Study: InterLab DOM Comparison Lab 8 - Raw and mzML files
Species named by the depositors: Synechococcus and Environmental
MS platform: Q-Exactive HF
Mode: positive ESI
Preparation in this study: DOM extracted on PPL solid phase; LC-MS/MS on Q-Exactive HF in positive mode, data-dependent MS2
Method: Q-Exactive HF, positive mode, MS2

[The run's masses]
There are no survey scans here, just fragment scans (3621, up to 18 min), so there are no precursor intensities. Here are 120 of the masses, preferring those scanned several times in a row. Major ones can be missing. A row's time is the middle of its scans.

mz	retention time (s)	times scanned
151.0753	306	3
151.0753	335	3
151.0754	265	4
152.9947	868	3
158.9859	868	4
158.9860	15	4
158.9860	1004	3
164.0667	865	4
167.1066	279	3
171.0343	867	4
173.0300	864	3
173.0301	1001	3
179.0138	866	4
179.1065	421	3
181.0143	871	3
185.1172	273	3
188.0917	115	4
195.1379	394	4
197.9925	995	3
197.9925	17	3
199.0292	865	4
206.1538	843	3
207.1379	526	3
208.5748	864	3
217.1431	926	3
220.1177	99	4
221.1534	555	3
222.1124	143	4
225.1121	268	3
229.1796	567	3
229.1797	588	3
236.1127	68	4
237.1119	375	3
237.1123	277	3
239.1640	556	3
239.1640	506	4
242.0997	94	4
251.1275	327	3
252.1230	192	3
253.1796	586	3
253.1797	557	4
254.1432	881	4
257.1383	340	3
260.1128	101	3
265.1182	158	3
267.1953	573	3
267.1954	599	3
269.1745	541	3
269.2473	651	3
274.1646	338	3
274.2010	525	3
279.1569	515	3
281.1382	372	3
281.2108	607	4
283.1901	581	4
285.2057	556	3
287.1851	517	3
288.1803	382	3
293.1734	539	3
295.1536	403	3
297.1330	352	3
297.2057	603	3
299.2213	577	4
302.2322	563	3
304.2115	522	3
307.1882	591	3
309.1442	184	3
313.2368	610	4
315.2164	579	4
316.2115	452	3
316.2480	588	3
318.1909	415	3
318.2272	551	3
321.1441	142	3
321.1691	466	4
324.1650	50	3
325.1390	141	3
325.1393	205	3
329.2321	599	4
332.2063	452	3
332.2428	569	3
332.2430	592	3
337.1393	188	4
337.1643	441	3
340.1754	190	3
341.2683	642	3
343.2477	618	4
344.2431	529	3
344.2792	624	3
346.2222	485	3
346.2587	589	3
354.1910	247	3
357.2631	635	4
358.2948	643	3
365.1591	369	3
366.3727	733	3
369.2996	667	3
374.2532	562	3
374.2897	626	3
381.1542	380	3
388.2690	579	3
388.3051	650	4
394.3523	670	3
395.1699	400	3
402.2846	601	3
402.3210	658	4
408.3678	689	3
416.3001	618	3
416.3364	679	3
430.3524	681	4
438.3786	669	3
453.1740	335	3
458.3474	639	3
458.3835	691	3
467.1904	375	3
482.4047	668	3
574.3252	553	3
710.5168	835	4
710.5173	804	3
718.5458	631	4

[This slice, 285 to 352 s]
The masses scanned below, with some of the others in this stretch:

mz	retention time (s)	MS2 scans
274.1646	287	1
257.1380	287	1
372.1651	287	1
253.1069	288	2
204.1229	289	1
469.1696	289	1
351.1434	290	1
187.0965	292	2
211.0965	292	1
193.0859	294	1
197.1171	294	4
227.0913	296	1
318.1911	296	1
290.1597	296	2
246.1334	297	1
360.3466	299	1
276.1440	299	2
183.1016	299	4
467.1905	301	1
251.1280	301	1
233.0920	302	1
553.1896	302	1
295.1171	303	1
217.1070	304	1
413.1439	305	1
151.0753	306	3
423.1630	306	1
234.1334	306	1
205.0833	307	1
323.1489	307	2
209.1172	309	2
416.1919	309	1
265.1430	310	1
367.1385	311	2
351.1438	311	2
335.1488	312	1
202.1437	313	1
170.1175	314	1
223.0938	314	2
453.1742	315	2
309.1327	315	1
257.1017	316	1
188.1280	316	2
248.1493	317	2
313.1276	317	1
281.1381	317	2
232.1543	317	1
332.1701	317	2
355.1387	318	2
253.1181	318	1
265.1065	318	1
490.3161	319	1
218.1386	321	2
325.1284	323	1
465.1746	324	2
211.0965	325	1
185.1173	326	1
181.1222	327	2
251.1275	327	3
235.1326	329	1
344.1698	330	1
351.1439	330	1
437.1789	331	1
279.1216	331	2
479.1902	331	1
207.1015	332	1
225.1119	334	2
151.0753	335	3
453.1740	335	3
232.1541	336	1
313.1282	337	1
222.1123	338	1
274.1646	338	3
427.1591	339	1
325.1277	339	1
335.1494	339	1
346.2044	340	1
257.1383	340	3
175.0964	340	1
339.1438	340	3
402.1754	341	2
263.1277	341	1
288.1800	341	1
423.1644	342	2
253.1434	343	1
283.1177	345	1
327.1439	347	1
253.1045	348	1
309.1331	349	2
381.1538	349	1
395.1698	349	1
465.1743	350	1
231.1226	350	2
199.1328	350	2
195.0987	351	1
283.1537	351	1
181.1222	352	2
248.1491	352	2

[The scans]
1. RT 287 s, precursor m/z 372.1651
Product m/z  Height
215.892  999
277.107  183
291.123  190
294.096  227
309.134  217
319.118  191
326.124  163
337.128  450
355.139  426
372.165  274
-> Composition C17H26NO8+; not identified further.
Peaks: m/z 372.165 C17H26NO8+ precursor | m/z 355.139 C17H23O8+ loss of NH3 | m/z 337.128 C17H21O7+ loss of H2O + NH3 | m/z 326.124 C15H20NO7+ loss of C2H6O | m/z 319.118 C17H19O6+ loss of 2 H2O + NH3 | m/z 309.134 C16H21O6+ loss of CH5NO2 | m/z 291.123 C16H19O5+ | m/z 277.107 C15H17O5+

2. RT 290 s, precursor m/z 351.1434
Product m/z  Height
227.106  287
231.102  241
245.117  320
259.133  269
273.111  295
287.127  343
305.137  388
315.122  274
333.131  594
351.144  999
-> C18H23O7+; most likely C18H22O7 as [M+H]+. No structure assigned.
Peaks: m/z 351.144 C18H23O7+ precursor | m/z 259.133 C16H19O3+ loss of C2H4O4 | m/z 245.117 C15H17O3+ | m/z 231.102 C14H15O3+ | m/z 227.106 C15H15O2+

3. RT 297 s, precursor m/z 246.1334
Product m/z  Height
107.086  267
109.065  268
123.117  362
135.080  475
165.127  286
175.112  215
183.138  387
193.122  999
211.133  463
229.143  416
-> Composition C11H20NO5+; not identified further. Another ion of the same compound would help confirm this.

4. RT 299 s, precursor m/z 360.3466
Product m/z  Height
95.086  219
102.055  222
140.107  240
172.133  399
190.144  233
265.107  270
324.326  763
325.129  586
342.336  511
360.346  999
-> Tentative composition C21H46NO3+.

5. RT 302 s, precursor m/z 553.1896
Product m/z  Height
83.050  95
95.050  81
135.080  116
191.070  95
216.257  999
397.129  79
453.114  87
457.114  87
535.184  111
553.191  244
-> Small ions: 135.080 C9H11O+, 95.050 C6H7O+, 83.050 C5H7O+. No formula scored well. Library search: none.

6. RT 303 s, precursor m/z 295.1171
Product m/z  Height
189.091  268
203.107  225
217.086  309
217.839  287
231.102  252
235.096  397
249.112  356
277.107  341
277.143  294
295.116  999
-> C15H19O6+; most likely C15H18O6 as [M+H]+. No structure assigned.
Ranked candidates for C15H18O6 [M+H]+: Merrilactone A, CC12OC3C4(C)C(=O)OCC4(C)C4(CC1O)OC(=O)CC324 (7%) | COC1=C2C3OC(=O)C(C)C3C(O)C(O)C2(C)C=CC1=O (3%) | not listed (90%)
Peaks: m/z 295.116 C15H19O6+ precursor | m/z 249.112 C14H17O4+ loss of CH2O2 | m/z 235.096 C13H15O4+ loss of C2H4O2 | m/z 231.102 C14H15O3+ loss of CH2O2 + H2O | m/z 217.086 C13H13O3+ loss of C2H6O3 | m/z 203.107 C13H15O2+ loss of C2H4O4 | m/z 189.091 C12H13O2+

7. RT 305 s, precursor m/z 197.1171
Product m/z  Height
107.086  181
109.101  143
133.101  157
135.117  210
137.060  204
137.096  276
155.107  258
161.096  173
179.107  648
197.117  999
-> [M+H]+ of C11H16O3, probably Loliolide, CC1(C)CC(O)CC2(C)OC(=O)C=C12. Likely class: Benzofurans.
Ranked candidates for C11H16O3 [M+H]+: Loliolide, CC1(C)CC(O)CC2(C)OC(=O)C=C12 (83%) | not listed (17%)
Peaks: m/z 197.117 C11H17O3+ precursor | m/z 179.107 C11H15O2+ loss of H2O | m/z 161.096 C11H13O+ loss of 2 H2O | m/z 155.107 C9H15O2+ loss of C2H2O | m/z 137.096 C9H13O+ loss of C2H4O2 | m/z 137.060 C8H9O2+ loss of C3H8O | m/z 135.117 C10H15+ loss of CH2O3 | m/z 133.101 C10H13+ loss of CH2O2 + H2O | m/z 109.101 C8H13+ loss of C3H4O3 | m/z 107.086 C8H11+ loss of C3H6O3

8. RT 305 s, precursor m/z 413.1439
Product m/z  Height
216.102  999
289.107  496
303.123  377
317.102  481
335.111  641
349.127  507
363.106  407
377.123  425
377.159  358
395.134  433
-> C19H25O10+; most likely C19H24O10 as [M+H]+. No structure assigned.
Peaks: m/z 395.134 C19H23O9+ loss of H2O | m/z 377.123 C19H21O8+ loss of 2 H2O | m/z 317.102 C17H17O6+ | m/z 303.123 C17H19O5+

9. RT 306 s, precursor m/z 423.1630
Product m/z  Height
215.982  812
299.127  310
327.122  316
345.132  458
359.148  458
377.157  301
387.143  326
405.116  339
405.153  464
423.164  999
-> C21H27O9+; most likely C21H26O9 as [M+H]+. No structure assigned.

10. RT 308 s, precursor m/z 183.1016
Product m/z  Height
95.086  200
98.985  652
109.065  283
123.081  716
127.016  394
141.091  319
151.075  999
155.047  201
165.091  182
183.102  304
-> Composition C10H15O3+; not identified further.
Peaks: m/z 183.102 C10H15O3+ precursor | m/z 165.091 C10H13O2+ loss of H2O | m/z 151.075 C9H11O2+ loss of CH4O | m/z 141.091 C8H13O2+ loss of C2H2O | m/z 123.081 C8H11O+ loss of C2H4O2 | m/z 109.065 C7H9O+ loss of C3H6O2 | m/z 95.086 C7H11+ loss of C3H4O3

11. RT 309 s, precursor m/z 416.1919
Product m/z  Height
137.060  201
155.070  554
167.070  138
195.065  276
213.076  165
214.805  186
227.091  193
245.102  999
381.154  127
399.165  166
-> C19H30NO9+; most likely C19H26O9 as [M+NH4]+. No structure assigned.
Peaks: m/z 399.165 C19H27O9+ loss of NH3 | m/z 381.154 C19H25O8+ loss of H2O + NH3 | m/z 245.102 C11H17O6+ | m/z 227.091 C11H15O5+ | m/z 213.076 C10H13O5+ | m/z 195.065 C10H11O4+ | m/z 167.070 C9H11O3+ | m/z 155.070 C8H11O3+ | m/z 137.060 C8H9O2+

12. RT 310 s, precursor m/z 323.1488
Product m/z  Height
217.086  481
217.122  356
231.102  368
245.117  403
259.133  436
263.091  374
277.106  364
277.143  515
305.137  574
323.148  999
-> C17H23O6+; most likely C17H22O6 as [M+H]+. No structure assigned.
Peaks: m/z 323.148 C17H23O6+ precursor | m/z 277.143 C16H21O4+ loss of CH2O2 | m/z 259.133 C16H19O3+ loss of CH2O2 + H2O | m/z 245.117 C15H17O3+ loss of C2H6O3 | m/z 231.102 C14H15O3+ loss of C3H8O3 | m/z 217.122 C14H17O2+ | m/z 217.086 C13H13O3+

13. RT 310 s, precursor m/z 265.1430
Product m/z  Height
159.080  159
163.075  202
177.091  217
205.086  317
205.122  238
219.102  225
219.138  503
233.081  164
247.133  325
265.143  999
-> Composition C15H21O4+; not identified further.
Peaks: m/z 265.143 C15H21O4+ precursor | m/z 247.133 C15H19O3+ loss of H2O | m/z 219.138 C14H19O2+ loss of CH2O2 | m/z 219.102 C13H15O3+ loss of C2H6O | m/z 205.122 C13H17O2+ loss of C2H4O2 | m/z 205.086 C12H13O3+ loss of C3H8O | m/z 177.091 C11H13O2+ loss of C4H8O2 | m/z 163.075 C10H11O2+ | m/z 159.080 C11H11O+

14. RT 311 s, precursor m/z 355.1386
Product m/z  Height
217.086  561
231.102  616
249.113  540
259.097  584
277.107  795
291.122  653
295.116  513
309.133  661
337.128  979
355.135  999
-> Neutral losses: CH2O2 to 309.133. No formula scored well. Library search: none.

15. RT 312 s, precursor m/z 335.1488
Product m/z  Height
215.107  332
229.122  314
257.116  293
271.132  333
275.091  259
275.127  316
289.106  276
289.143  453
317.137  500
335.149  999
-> C18H23O6+; most likely C18H22O6 as [M+H]+. No structure assigned.
Peaks: m/z 335.149 C18H23O6+ precursor | m/z 229.122 C15H17O2+ | m/z 215.107 C14H15O2+

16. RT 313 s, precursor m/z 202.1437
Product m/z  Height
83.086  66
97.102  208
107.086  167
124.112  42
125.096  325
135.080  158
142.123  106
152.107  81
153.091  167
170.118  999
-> C10H20NO3+; most likely C10H19NO3 as [M+H]+. No structure assigned.
Ranked candidates for C10H19NO3 [M+H]+: methyl 9-amino-9-oxononanoate, COC(=O)CCCCCCCC(N)=O (42%) | 10-amino-10-oxodecanoic acid, NC(=O)CCCCCCCCC(=O)O (3%) | 8-amino-3,6-dimethyl-8-oxooctanoic acid, CC(CCC(C)CC(=O)O)CC(N)=O (3%) | not listed (52%)
Peaks: m/z 170.118 C9H16NO2+ loss of CH4O | m/z 153.091 C9H13O2+ | m/z 152.107 C9H14NO+ | m/z 142.123 C8H16NO+ loss of C2H4O2 | m/z 135.080 C9H11O+ | m/z 125.096 C8H13O+ loss of C2H7NO2 | m/z 124.112 C8H14N+ loss of C2H6O3 | m/z 107.086 C8H11+ | m/z 97.102 C7H13+ | m/z 83.086 C6H11+

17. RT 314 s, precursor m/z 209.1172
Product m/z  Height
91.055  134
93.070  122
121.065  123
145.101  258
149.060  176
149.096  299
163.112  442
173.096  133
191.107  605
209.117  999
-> Composition C12H17O3+; not identified further.
Peaks: m/z 209.117 C12H17O3+ precursor | m/z 191.107 C12H15O2+ loss of H2O | m/z 173.096 C12H13O+ loss of 2 H2O | m/z 163.112 C11H15O+ loss of CH2O2 | m/z 149.096 C10H13O+ loss of C2H4O2 | m/z 149.060 C9H9O2+ loss of C3H8O | m/z 145.101 C11H13+ loss of CH2O2 + H2O | m/z 121.065 C8H9O+ loss of C4H8O2 | m/z 93.070 C7H9+ | m/z 91.055 C7H7+

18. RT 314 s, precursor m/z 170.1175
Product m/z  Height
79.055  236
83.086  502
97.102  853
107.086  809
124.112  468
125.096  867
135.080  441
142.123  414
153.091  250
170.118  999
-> Composition C9H16NO2+; not identified further. May be an in-source fragment.
Peaks: m/z 170.118 C9H16NO2+ precursor | m/z 153.091 C9H13O2+ loss of NH3 | m/z 142.123 C8H16NO+ loss of CO | m/z 135.080 C9H11O+ loss of H2O + NH3 | m/z 125.096 C8H13O+ loss of CH3NO | m/z 124.112 C8H14N+ loss of CH2O2 | m/z 107.086 C8H11+ loss of CH5NO2 | m/z 97.102 C7H13+ loss of C2H3NO2 | m/z 83.086 C6H11+ loss of C3H5NO2 | m/z 79.055 C6H7+ loss of C3H9NO2

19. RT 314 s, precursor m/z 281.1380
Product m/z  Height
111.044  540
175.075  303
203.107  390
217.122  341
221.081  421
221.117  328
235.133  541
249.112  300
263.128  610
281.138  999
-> C15H21O5+; most likely C15H20O5 as [M+H]+. No structure assigned.
Peaks: m/z 281.138 C15H21O5+ precursor | m/z 263.128 C15H19O4+ loss of H2O | m/z 249.112 C14H17O4+ loss of CH4O | m/z 235.133 C14H19O3+ loss of CH2O2 | m/z 221.117 C13H17O3+ loss of C2H4O2 | m/z 221.081 C12H13O4+ loss of C3H8O | m/z 217.122 C14H17O2+ loss of CH2O2 + H2O | m/z 203.107 C13H15O2+ loss of C2H6O3 | m/z 175.075 C11H11O2+ | m/z 111.044 C6H7O2+

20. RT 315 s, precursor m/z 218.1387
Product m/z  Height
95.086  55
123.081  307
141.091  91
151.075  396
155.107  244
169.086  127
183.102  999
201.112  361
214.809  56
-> Composition C10H20NO4+; not identified further.
Peaks: m/z 201.112 C10H17O4+ loss of NH3 | m/z 183.102 C10H15O3+ loss of H2O + NH3 | m/z 169.086 C9H13O3+ | m/z 155.107 C9H15O2+ loss of CH5NO2 | m/z 151.075 C9H11O2+ | m/z 141.091 C8H13O2+ loss of C2H7NO2 | m/z 123.081 C8H11O+ | m/z 95.086 C7H11+

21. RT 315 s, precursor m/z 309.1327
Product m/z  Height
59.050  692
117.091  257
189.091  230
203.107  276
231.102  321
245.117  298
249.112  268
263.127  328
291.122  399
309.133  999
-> C16H21O6+; most likely C16H20O6 as [M+H]+. No structure assigned.
Peaks: m/z 309.133 C16H21O6+ precursor | m/z 263.127 C15H19O4+ loss of CH2O2 | m/z 249.112 C14H17O4+ loss of C2H4O2 | m/z 245.117 C15H17O3+ loss of CH2O2 + H2O | m/z 231.102 C14H15O3+ loss of C2H6O3 | m/z 203.107 C13H15O2+ | m/z 189.091 C12H13O2+ | m/z 117.091 C6H13O2+ | m/z 59.050 C3H7O+

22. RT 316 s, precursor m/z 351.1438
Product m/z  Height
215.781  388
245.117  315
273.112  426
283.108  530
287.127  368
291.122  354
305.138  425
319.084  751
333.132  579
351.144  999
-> Composition C18H23O7+; not identified further. A better scan would help confirm this.

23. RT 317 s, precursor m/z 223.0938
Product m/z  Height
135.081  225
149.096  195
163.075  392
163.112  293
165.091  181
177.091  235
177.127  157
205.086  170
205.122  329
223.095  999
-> C10H16NaO4+; most likely C10H16O4 as [M+Na]+. No structure assigned.
Ranked candidates for C10H16O4 [M+Na]+: Camphoric acid, CC1(C(=O)O)CCC(C(=O)O)C1(C)C (10%) | not listed (90%)
Peaks: m/z 223.095 C10H16NaO4+ precursor | m/z 165.091 C10H13O2+ | m/z 163.075 C10H11O2+ | m/z 149.096 C10H13O+ | m/z 135.081 C9H11O+

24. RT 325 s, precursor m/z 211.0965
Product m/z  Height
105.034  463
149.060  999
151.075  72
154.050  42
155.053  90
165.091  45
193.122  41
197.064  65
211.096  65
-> Tentatively 2-(2-Hydroxyethoxy)ethyl benzoate, O=C(OCCOCCO)c1ccccc1 (C11H14O4, [M+H]+). Likely class: Benzene and substituted derivatives.
Ranked candidates for C11H14O4 [M+H]+: 2-(2-Hydroxyethoxy)ethyl benzoate, O=C(OCCOCCO)c1ccccc1 (54%) | not listed (46%)
Peaks: m/z 211.096 C11H15O4+ precursor | m/z 165.091 C10H13O2+ loss of CH2O2 | m/z 151.075 C9H11O2+ loss of C2H4O2 | m/z 149.060 C9H9O2+ loss of C2H6O2 | m/z 105.034 C7H5O+

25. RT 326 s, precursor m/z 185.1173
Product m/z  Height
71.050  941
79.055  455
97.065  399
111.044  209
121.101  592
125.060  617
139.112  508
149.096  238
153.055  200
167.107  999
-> C10H17O3+; most likely C10H16O3 as [M+H]+. No structure assigned.
Peaks: m/z 167.107 C10H15O2+ loss of H2O | m/z 149.096 C10H13O+ loss of 2 H2O | m/z 139.112 C9H15O+ loss of CH2O2 | m/z 125.060 C7H9O2+ loss of C3H8O | m/z 121.101 C9H13+ loss of CH2O2 + H2O | m/z 111.044 C6H7O2+ loss of C4H10O | m/z 97.065 C6H9O+ loss of C4H8O2 | m/z 79.055 C6H7+ | m/z 71.050 C4H7O+

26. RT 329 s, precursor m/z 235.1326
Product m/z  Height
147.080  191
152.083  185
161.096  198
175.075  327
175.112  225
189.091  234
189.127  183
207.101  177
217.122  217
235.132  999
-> Composition C14H19O3+; not identified further.
Peaks: m/z 235.132 C14H19O3+ precursor | m/z 217.122 C14H17O2+ loss of H2O | m/z 207.101 C12H15O3+ loss of C2H4 | m/z 189.127 C13H17O+ loss of CH2O2 | m/z 189.091 C12H13O2+ loss of C2H6O | m/z 175.112 C12H15O+ loss of C2H4O2 | m/z 175.075 C11H11O2+ loss of C3H8O | m/z 161.096 C11H13O+ loss of C3H6O2 | m/z 152.083 C9H12O2+• | m/z 147.080 C10H11O+ loss of C4H8O2

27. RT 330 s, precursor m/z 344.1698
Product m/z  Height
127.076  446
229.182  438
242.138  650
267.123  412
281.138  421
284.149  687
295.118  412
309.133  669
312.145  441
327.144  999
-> Composition C16H26NO7+; not identified further.
Peaks: m/z 327.144 C16H23O7+ loss of NH3 | m/z 312.145 C15H22NO6+ loss of CH4O | m/z 309.133 C16H21O6+ loss of H2O + NH3 | m/z 295.118 C15H19O6+ | m/z 281.138 C15H21O5+ loss of CH5NO2 | m/z 267.123 C14H19O5+ loss of C2H7NO2 | m/z 242.138 C12H20NO4+ | m/z 127.076 C7H11O2+

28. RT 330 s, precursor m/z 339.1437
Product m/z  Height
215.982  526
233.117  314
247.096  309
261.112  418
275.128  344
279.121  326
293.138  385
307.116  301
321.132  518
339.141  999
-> Neutral losses: CH2O2 + H2O to 275.128. No formula scored well. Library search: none.

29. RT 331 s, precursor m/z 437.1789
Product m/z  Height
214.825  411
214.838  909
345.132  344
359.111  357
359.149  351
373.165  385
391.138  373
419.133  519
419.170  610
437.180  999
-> C22H29O9+; most likely C22H28O9 as [M+H]+. No structure assigned.

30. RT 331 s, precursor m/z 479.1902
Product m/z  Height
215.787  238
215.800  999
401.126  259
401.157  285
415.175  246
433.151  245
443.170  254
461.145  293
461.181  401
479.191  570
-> Tentative composition C24H31O10+.
Peaks: m/z 479.191 C24H31O10+ precursor | m/z 461.181 C24H29O9+ loss of H2O | m/z 443.170 C24H27O8+ loss of 2 H2O | m/z 433.151 C22H25O9+ loss of C2H6O | m/z 415.175 C23H27O7+ loss of CH2O2 + H2O

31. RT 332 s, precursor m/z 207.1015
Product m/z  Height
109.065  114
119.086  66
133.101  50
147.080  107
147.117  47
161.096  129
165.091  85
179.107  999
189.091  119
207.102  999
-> Composition C12H15O3+; not identified further.
Peaks: m/z 207.102 C12H15O3+ precursor | m/z 189.091 C12H13O2+ loss of H2O | m/z 179.107 C11H15O2+ loss of CO | m/z 165.091 C10H13O2+ loss of C2H2O | m/z 161.096 C11H13O+ loss of CH2O2 | m/z 147.080 C10H11O+ loss of C2H4O2 | m/z 133.101 C10H13+ loss of C2H2O3 | m/z 119.086 C9H11+ loss of C3H4O3 | m/z 109.065 C7H9O+ loss of C5H6O2

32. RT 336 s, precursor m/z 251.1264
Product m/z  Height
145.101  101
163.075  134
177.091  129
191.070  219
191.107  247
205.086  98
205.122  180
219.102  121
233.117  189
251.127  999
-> Neutral losses: H2O to 233.117, CH4O to 219.102, CH2O2 to 205.122, C2H4O2 to 191.107. Small ions: 145.101 C11H13+. No formula scored well. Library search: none.

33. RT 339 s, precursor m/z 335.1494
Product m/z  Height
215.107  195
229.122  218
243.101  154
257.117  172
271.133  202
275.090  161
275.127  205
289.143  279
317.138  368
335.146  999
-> No formula scored well. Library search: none.

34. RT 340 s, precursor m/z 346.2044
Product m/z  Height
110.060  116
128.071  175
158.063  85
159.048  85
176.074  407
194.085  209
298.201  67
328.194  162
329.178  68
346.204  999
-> Neutral losses: NH3 to 329.178, H2O to 328.194, CH4S to 298.201. Formula candidates: C17H32NO4S+, score 0.87. If right, neutral C17H31NO4S, [M+H]+. Under C17H32NO4S+: assigned product ions: 329.178 C17H29O4S+, 298.201 C16H28NO4+, 194.085 C7H16NO3S+, 176.074 C7H14NO2S+, 159.048 C7H11O2S+, 158.063 C7H12NOS+, 128.071 C6H10NO2+, 110.060 C6H8NO+. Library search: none.

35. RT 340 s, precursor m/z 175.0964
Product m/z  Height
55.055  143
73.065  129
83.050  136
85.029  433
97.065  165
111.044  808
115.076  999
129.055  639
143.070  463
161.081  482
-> [M+H]+ of C8H14O4, probably Dimethyl adipate, COC(=O)CCCCC(=O)OC. Likely class: Fatty Acyls.
Ranked candidates for C8H14O4 [M+H]+: Dimethyl adipate, COC(=O)CCCCC(=O)OC (74%) | not listed (26%)
Peaks: m/z 161.081 C7H13O4+ loss of CH2 | m/z 143.070 C7H11O3+ loss of CH4O | m/z 129.055 C6H9O3+ loss of C2H6O | m/z 115.076 C6H11O2+ (piece *CCCCC(=O)OC) | m/z 111.044 C6H7O2+ | m/z 97.065 C6H9O+ loss of C2H6O3 | m/z 85.029 C4H5O2+ loss of C4H10O2 | m/z 83.050 C5H7O+ loss of C3H8O3 | m/z 73.065 C4H9O+ | m/z 55.055 C4H7+

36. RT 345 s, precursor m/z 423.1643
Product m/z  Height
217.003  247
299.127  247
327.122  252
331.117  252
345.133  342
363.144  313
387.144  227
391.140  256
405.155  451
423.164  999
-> C21H27O9+; most likely C21H26O9 as [M+H]+. No structure assigned.
Peaks: m/z 423.164 C21H27O9+ precursor | m/z 405.155 C21H25O8+ loss of H2O | m/z 391.140 C20H23O8+ loss of CH4O | m/z 387.144 C21H23O7+ loss of 2 H2O | m/z 363.144 C19H23O7+ loss of C2H4O2 | m/z 345.133 C19H21O6+ loss of C2H6O3

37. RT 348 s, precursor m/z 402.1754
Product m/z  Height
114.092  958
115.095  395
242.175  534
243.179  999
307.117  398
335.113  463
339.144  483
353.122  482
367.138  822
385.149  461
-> Composition C18H28NO9+; not identified further.
Peaks: m/z 367.138 C18H23O8+ loss of H2O + NH3 | m/z 339.144 C17H23O7+ loss of CH5NO2 | m/z 335.113 C17H19O7+ | m/z 242.175 C13H24NO3+

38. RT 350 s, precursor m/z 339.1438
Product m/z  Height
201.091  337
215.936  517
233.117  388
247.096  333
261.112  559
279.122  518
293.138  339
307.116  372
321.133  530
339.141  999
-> Neutral losses: H2O to 321.133. No formula scored well. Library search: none.

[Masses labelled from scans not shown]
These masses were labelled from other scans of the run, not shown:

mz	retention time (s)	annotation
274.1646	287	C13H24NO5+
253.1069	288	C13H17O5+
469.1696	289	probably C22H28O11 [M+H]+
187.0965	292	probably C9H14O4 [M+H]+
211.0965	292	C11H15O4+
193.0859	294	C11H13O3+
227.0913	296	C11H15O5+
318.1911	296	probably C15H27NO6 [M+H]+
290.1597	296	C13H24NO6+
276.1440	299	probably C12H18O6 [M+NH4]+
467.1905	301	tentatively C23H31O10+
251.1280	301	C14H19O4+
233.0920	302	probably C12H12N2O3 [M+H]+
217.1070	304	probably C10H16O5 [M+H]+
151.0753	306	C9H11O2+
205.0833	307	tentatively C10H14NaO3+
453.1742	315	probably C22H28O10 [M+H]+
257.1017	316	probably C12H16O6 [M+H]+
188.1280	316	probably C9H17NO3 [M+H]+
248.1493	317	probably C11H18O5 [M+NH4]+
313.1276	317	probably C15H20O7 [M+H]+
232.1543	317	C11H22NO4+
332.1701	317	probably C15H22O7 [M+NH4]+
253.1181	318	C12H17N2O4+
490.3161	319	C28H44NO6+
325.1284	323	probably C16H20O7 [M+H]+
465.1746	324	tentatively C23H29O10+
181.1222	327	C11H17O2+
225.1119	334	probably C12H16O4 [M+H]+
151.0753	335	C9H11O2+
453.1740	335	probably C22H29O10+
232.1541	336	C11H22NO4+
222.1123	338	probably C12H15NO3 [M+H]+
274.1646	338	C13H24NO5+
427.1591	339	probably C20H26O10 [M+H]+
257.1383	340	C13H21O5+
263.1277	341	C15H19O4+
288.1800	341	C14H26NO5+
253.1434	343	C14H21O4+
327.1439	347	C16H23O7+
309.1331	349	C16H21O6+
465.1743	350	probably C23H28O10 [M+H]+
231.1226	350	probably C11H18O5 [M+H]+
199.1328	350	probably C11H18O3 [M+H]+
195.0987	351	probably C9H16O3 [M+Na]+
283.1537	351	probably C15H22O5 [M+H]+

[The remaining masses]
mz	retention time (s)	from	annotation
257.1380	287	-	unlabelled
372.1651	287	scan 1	C17H26NO8+
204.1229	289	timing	probably [M+NH4]+ of the molecule that gives 187.0965 (C9H14O4)
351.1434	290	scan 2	probably C18H22O7 [M+H]+
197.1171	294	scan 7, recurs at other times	likely Loliolide, C11H16O3 [M+H]+ (perhaps background, or a peak's tail)
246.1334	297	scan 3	probably C11H20NO5+
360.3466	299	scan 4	tentatively C21H46NO3+
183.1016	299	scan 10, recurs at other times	C10H15O3+ (perhaps background, or a peak's tail)
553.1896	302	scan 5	unlabelled
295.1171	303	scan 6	probably C15H18O6 [M+H]+
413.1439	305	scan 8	probably C19H24O10 [M+H]+
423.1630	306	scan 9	probably C21H26O9 [M+H]+
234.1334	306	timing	probably [M+NH4]+ of the molecule that gives 217.1070 (C10H16O5)
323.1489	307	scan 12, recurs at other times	probably C17H22O6 [M+H]+ (perhaps background, or a peak's tail)
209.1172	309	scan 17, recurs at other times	C12H17O3+ (perhaps background, or a peak's tail)
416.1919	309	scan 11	probably C19H26O9 [M+NH4]+
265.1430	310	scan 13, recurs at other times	C15H21O4+ (perhaps background, or a peak's tail)
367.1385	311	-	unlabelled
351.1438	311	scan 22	probably C18H23O7+
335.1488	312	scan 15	probably C18H22O6 [M+H]+
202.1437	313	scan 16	probably C10H19NO3 [M+H]+
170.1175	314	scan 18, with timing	probably [M+H-H2O]+ of the molecule that gives 188.1280 (C9H17NO3)
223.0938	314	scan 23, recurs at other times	probably C10H16O4 [M+Na]+ (perhaps background, or a peak's tail)
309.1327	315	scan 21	probably C16H20O6 [M+H]+
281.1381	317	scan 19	probably C15H20O5 [M+H]+
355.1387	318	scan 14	unlabelled
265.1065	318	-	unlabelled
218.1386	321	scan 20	C10H20NO4+
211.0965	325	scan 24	tentatively 2-(2-Hydroxyethoxy)ethyl benzoate, C11H14O4 [M+H]+, usually a lab contaminant
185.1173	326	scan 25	probably C10H16O3 [M+H]+
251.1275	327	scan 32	unlabelled
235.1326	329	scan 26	C14H19O3+
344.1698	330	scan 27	C16H26NO7+
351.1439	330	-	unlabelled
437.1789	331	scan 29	probably C22H28O9 [M+H]+
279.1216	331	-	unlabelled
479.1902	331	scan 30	tentatively C24H31O10+
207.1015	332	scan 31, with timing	probably [M+H-H2O]+ of the molecule that gives 225.1119 (C12H16O4)
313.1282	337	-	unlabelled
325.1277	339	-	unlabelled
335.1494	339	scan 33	unlabelled
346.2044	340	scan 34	unlabelled
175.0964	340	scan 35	likely Dimethyl adipate, C8H14O4 [M+H]+, usually a lab contaminant
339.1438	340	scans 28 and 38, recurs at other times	unlabelled (perhaps background, or a peak's tail)
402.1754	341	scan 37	C18H28NO9+
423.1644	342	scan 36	probably C21H26O9 [M+H]+
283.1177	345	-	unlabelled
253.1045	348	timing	probably [M+Na]+ of the molecule that gives 231.1226 (C11H18O5)
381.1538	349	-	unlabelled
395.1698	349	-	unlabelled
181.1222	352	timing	probably [M+H-H2O]+ of the molecule that gives 199.1328 (C11H18O3)
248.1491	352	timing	probably [M+NH4]+ of the molecule that gives 231.1226 (C11H18O5)

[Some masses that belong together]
- At 292 s, 2 masses probably come from one molecule, C9H14O4: 187.0965 [M+H]+ and 204.1229 [M+NH4]+.
- At 304 s, 2 masses probably come from one molecule, C10H16O5: 217.1070 [M+H]+ and 234.1334 [M+NH4]+.
- At 316 s, 2 masses probably come from one molecule, C9H17NO3: 188.1280 [M+H]+ and 170.1175 [M+H-H2O]+.
- At 334 s, 2 masses probably come from one molecule, C12H16O4: 225.1119 [M+H]+ and 207.1015 [M+H-H2O]+.
- At 350 s, 3 masses probably come from one molecule, C11H18O5: 231.1226 [M+H]+, 253.1045 [M+Na]+ and 248.1491 [M+NH4]+.
- At 350 s, 2 masses probably come from one molecule, C11H18O3: 199.1328 [M+H]+ and 181.1222 [M+H-H2O]+.